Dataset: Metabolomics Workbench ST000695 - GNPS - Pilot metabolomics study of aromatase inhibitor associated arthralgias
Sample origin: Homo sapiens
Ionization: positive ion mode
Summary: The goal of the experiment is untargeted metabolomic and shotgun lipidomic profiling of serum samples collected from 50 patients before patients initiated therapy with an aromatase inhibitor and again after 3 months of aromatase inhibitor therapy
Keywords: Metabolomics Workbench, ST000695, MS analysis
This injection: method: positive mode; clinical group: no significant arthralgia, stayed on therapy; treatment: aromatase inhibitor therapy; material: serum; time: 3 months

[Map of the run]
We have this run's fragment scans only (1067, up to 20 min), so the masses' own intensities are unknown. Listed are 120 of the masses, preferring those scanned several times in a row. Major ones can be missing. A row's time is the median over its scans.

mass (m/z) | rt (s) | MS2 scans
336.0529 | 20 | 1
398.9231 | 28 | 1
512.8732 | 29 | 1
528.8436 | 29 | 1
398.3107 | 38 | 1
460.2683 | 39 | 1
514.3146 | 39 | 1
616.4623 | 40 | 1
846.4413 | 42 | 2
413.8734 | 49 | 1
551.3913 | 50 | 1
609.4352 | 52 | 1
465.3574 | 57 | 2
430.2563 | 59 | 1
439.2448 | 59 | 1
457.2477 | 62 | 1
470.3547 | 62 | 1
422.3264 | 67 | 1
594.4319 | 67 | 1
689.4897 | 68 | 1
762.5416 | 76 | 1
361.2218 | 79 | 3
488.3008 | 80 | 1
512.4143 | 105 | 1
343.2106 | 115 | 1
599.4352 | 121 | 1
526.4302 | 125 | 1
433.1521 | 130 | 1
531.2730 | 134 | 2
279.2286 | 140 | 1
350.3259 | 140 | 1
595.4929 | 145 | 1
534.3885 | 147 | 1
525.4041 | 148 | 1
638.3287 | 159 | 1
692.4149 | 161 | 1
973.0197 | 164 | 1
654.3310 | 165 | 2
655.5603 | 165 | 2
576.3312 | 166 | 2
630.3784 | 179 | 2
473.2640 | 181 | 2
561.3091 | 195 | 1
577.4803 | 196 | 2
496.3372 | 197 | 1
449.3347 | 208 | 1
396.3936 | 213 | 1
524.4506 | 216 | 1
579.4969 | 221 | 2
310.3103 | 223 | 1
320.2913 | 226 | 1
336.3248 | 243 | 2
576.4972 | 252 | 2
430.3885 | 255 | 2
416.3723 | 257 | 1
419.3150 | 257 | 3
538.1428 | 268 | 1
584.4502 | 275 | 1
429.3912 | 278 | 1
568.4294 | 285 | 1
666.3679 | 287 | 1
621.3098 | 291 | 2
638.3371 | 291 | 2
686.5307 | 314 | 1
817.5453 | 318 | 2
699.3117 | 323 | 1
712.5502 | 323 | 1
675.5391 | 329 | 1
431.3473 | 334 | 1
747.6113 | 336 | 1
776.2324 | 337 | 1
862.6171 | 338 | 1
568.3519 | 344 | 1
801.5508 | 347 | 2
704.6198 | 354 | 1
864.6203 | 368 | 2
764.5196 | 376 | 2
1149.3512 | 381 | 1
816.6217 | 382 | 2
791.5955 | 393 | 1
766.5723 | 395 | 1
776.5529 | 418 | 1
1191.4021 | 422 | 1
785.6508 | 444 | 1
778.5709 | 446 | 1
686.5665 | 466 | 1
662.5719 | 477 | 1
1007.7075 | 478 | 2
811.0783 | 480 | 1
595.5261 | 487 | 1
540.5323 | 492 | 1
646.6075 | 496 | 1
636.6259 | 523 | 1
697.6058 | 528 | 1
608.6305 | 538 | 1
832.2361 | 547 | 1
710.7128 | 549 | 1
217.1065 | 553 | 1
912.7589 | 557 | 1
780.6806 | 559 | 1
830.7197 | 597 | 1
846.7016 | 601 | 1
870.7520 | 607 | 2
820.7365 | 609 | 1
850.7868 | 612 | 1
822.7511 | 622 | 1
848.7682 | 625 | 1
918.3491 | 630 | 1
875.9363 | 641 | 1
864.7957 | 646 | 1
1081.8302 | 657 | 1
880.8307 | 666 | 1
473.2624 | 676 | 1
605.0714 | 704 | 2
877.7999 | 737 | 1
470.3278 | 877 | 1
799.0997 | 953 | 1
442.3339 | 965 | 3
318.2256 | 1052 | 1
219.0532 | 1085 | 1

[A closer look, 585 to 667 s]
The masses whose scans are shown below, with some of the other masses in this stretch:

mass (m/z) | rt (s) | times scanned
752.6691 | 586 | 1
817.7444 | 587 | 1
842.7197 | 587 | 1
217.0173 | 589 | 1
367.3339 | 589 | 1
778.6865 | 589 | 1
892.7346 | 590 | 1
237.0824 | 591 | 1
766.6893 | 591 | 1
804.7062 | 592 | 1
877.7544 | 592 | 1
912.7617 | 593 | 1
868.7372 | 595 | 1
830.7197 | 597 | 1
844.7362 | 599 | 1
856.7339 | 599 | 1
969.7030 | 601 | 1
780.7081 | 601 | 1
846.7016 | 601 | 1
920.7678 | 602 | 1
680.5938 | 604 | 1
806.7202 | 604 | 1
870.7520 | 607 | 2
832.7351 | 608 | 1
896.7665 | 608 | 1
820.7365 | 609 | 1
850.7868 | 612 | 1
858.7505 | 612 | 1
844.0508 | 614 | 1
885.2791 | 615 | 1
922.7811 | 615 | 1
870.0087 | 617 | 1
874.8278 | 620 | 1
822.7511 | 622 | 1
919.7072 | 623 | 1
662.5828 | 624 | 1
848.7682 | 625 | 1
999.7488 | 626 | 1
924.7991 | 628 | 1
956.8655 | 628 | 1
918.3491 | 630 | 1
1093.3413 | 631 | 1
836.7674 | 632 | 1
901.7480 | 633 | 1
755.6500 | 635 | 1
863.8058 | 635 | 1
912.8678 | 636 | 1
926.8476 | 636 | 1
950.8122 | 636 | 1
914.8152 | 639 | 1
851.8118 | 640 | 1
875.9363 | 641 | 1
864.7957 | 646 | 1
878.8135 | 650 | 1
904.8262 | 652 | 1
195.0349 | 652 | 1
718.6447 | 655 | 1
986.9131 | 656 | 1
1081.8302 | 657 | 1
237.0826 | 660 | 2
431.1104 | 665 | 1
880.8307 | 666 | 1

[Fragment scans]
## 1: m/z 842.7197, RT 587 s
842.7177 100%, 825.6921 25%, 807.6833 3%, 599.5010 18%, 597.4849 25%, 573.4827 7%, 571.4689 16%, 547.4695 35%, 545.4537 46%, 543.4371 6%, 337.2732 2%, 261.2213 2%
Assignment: triacylglycerol; TG 50:5; C53H92O6; [M+NH4]+.

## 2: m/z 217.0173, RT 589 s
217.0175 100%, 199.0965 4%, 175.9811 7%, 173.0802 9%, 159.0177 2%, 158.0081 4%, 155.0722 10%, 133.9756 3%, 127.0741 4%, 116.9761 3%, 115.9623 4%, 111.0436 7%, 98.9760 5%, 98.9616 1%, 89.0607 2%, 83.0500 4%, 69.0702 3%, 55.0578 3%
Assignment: By mass alone: 83.0500 C5H7O+.

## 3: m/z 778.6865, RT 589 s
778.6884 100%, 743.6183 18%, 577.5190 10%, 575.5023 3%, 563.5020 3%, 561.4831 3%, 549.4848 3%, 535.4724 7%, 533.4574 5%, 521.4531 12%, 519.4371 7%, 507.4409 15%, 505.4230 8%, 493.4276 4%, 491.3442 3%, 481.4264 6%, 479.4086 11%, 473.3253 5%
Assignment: [M+NH4]+ of TG 45:2, C48H88O6 (rule-based lipid annotation).

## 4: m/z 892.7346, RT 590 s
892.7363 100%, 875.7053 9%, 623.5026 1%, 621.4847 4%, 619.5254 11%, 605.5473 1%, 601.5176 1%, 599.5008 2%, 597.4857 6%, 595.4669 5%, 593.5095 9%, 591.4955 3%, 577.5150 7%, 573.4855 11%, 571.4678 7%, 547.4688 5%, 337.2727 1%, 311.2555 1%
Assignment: triacylglycerol; TG 54:8; C57H94O6; [M+NH4]+.

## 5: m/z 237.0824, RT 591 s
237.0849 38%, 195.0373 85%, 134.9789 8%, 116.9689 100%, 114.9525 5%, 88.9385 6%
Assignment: Likely inorganic or metal-containing ion.

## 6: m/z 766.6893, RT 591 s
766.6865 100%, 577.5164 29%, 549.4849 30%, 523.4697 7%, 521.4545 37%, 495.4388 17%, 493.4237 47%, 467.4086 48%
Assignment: triacylglycerol; TG 44:1; C47H88O6; [M+NH4]+.

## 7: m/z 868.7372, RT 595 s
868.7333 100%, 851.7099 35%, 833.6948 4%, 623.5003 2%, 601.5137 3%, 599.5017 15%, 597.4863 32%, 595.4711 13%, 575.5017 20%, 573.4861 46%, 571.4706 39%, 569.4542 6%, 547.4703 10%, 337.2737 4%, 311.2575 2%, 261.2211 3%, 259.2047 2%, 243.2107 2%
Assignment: [M+NH4]+ of TG 52:6, C55H94O6 (rule-based lipid annotation).

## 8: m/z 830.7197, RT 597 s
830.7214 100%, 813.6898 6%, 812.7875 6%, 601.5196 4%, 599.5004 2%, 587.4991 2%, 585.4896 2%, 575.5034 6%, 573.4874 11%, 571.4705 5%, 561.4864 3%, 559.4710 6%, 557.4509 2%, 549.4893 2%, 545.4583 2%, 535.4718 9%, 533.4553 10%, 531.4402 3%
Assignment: triacylglycerol; TG 49:4; C52H92O6; [M+NH4]+.

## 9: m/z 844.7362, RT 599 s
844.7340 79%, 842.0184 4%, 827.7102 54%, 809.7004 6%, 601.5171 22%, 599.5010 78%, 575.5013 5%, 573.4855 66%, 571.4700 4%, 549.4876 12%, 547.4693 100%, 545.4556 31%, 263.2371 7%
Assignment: [M+NH4]+ of TG 50:4, C53H94O6 (rule-based lipid annotation).

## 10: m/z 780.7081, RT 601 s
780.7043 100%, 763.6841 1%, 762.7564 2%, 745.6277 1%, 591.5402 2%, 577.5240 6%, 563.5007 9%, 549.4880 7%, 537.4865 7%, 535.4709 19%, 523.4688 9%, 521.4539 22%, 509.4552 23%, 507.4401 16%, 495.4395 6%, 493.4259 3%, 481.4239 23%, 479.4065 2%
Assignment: triacylglycerol; TG 45:1; C48H90O6; [M+NH4]+. Only the total of carbons and double bonds is known.

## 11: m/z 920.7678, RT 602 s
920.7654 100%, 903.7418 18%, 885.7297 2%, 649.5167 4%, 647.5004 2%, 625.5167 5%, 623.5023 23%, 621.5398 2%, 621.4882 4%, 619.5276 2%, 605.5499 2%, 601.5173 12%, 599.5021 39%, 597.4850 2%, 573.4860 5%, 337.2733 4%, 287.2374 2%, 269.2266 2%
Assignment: Level 3: TG 56:8 | C59H98O6 | [M+NH4]+.

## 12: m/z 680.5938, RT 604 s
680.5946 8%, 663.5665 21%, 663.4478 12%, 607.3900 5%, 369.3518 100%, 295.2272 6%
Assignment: C45H78NO3+; most likely C45H74O3 as [M+NH4]+. No structure assigned. Class: Steroids and steroid derivatives.

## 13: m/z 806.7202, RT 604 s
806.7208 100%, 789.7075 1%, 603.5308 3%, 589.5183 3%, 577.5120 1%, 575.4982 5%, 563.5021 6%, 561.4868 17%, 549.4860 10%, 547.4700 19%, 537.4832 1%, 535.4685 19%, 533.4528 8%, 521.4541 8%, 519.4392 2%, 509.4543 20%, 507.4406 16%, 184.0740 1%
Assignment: [M+NH4]+ of TG 47:2, C50H92O6 (rule-based lipid annotation).

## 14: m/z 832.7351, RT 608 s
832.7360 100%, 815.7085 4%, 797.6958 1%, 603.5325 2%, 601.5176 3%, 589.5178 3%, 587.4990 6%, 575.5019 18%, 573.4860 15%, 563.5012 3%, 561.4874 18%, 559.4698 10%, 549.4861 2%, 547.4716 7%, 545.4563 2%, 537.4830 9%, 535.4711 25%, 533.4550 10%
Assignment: triacylglycerol; TG 49:3; C52H94O6; [M+NH4]+.

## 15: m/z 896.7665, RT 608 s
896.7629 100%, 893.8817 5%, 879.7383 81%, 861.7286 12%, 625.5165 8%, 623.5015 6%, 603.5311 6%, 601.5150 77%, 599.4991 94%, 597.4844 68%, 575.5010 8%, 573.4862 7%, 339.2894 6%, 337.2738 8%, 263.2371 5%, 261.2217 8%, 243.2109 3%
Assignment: Level 3: TG 54:6 | C57H98O6 | [M+NH4]+.

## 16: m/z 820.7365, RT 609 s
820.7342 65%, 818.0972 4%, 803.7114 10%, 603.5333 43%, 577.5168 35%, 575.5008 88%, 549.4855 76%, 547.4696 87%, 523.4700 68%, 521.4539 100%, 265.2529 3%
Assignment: Level 3: TG 48:2 | C51H94O6 | [M+NH4]+. Sum composition; the individual chains are not resolved.

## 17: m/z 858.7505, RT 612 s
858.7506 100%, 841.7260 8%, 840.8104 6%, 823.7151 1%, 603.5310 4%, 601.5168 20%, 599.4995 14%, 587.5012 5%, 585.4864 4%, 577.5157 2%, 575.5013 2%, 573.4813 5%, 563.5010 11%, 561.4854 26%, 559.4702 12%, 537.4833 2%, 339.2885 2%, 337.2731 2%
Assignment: triacylglycerol; TG 51:4; C54H96O6; [M+NH4]+.

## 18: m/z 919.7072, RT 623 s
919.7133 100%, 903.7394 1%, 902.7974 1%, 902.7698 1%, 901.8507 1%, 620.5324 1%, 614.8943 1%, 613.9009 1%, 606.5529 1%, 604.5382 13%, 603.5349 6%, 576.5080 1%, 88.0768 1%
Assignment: Best ion formula, uncertain: C57H100KO6+.

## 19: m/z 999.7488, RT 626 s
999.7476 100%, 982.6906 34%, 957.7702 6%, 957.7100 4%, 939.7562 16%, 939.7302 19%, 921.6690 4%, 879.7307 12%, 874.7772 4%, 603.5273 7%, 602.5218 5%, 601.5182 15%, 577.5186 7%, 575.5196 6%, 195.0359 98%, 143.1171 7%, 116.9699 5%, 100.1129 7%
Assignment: Precursor loses C2H4O2 to 939.7302. By mass alone: 100.1129 C6H14N+.

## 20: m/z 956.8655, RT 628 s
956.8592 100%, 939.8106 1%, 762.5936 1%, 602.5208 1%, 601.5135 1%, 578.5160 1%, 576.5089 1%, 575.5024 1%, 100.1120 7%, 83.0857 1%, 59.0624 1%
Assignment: By mass alone: 100.1120 C6H14N+, 83.0857 C6H11+.

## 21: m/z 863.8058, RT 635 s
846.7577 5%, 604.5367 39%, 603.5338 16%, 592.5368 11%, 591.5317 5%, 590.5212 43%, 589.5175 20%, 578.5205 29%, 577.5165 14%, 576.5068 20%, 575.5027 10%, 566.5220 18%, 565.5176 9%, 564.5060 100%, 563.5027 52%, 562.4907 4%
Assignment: Best ion formula, uncertain: C55H107O6+. A better scan would help confirm this.

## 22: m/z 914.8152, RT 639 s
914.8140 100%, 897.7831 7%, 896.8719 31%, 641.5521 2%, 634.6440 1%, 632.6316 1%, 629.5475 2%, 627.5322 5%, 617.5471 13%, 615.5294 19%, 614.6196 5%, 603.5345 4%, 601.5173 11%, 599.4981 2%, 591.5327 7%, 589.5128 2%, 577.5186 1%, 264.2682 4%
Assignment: Ion formula C58H108NO6+; adduct and structure open.

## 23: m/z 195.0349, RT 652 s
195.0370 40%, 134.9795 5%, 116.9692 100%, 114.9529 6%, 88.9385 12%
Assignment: Likely inorganic or metal-containing ion.

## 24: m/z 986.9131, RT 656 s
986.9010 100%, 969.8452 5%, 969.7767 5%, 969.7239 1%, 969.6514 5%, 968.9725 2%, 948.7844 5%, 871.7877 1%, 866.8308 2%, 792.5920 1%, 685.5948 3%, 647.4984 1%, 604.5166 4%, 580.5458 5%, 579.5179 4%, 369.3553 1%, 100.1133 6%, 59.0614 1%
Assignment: Best ion formula, uncertain: C63H120NO6+. A better scan would help confirm this.

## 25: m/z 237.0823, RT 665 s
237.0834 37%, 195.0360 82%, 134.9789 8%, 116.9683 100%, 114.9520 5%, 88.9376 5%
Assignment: Likely inorganic or metal-containing ion.

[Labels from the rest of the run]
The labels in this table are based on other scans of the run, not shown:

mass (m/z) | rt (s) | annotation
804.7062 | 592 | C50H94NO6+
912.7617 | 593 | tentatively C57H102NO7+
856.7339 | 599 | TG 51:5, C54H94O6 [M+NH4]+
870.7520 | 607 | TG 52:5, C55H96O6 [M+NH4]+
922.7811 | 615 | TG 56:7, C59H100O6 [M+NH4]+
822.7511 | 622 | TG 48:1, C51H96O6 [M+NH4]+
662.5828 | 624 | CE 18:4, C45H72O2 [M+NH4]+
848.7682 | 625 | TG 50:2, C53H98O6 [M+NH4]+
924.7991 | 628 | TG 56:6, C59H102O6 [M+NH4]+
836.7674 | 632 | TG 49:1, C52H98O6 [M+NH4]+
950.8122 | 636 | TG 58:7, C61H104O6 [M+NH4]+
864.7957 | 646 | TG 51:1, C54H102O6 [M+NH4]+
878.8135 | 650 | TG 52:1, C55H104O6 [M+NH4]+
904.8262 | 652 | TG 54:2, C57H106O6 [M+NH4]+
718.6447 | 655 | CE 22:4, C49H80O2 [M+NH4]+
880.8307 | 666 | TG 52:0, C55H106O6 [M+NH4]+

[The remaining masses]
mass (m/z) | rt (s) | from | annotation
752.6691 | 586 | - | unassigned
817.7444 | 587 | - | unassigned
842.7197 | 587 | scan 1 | TG 50:5, C53H92O6 [M+NH4]+
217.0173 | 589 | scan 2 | unassigned
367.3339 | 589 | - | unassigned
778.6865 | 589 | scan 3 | TG 45:2, C48H88O6 [M+NH4]+
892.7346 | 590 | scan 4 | TG 54:8, C57H94O6 [M+NH4]+
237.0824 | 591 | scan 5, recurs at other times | probably an inorganic or metal-containing ion (perhaps background, or a peak's tail)
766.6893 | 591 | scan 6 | TG 44:1, C47H88O6 [M+NH4]+
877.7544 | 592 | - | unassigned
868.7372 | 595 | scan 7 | TG 52:6, C55H94O6 [M+NH4]+
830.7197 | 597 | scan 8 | TG 49:4, C52H92O6 [M+NH4]+
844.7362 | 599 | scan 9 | TG 50:4, C53H94O6 [M+NH4]+
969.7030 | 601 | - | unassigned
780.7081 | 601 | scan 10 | TG 45:1, C48H90O6 [M+NH4]+
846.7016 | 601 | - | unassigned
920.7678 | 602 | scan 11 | TG 56:8, C59H98O6 [M+NH4]+
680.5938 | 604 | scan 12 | probably C45H74O3 [M+NH4]+
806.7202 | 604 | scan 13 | TG 47:2, C50H92O6 [M+NH4]+
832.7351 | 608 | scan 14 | TG 49:3, C52H94O6 [M+NH4]+
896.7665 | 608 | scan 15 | TG 54:6, C57H98O6 [M+NH4]+
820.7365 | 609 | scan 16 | TG 48:2, C51H94O6 [M+NH4]+
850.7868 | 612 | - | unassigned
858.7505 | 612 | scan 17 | TG 51:4, C54H96O6 [M+NH4]+
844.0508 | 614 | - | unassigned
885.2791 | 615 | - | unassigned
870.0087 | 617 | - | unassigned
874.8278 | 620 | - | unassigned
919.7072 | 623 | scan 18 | tentatively C57H100KO6+
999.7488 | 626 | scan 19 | unassigned
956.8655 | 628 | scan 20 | unassigned
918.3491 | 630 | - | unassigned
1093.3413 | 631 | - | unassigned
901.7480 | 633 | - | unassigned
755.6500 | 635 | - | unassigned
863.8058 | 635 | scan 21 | tentatively C55H107O6+
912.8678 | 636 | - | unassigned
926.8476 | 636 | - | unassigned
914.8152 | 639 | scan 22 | probably C58H108NO6+
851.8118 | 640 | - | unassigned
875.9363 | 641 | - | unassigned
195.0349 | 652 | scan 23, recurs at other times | probably an inorganic or metal-containing ion (perhaps background, or a peak's tail)
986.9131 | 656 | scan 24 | tentatively C63H120NO6+
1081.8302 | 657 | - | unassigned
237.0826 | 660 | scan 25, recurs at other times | probably an inorganic or metal-containing ion (perhaps background, or a peak's tail)
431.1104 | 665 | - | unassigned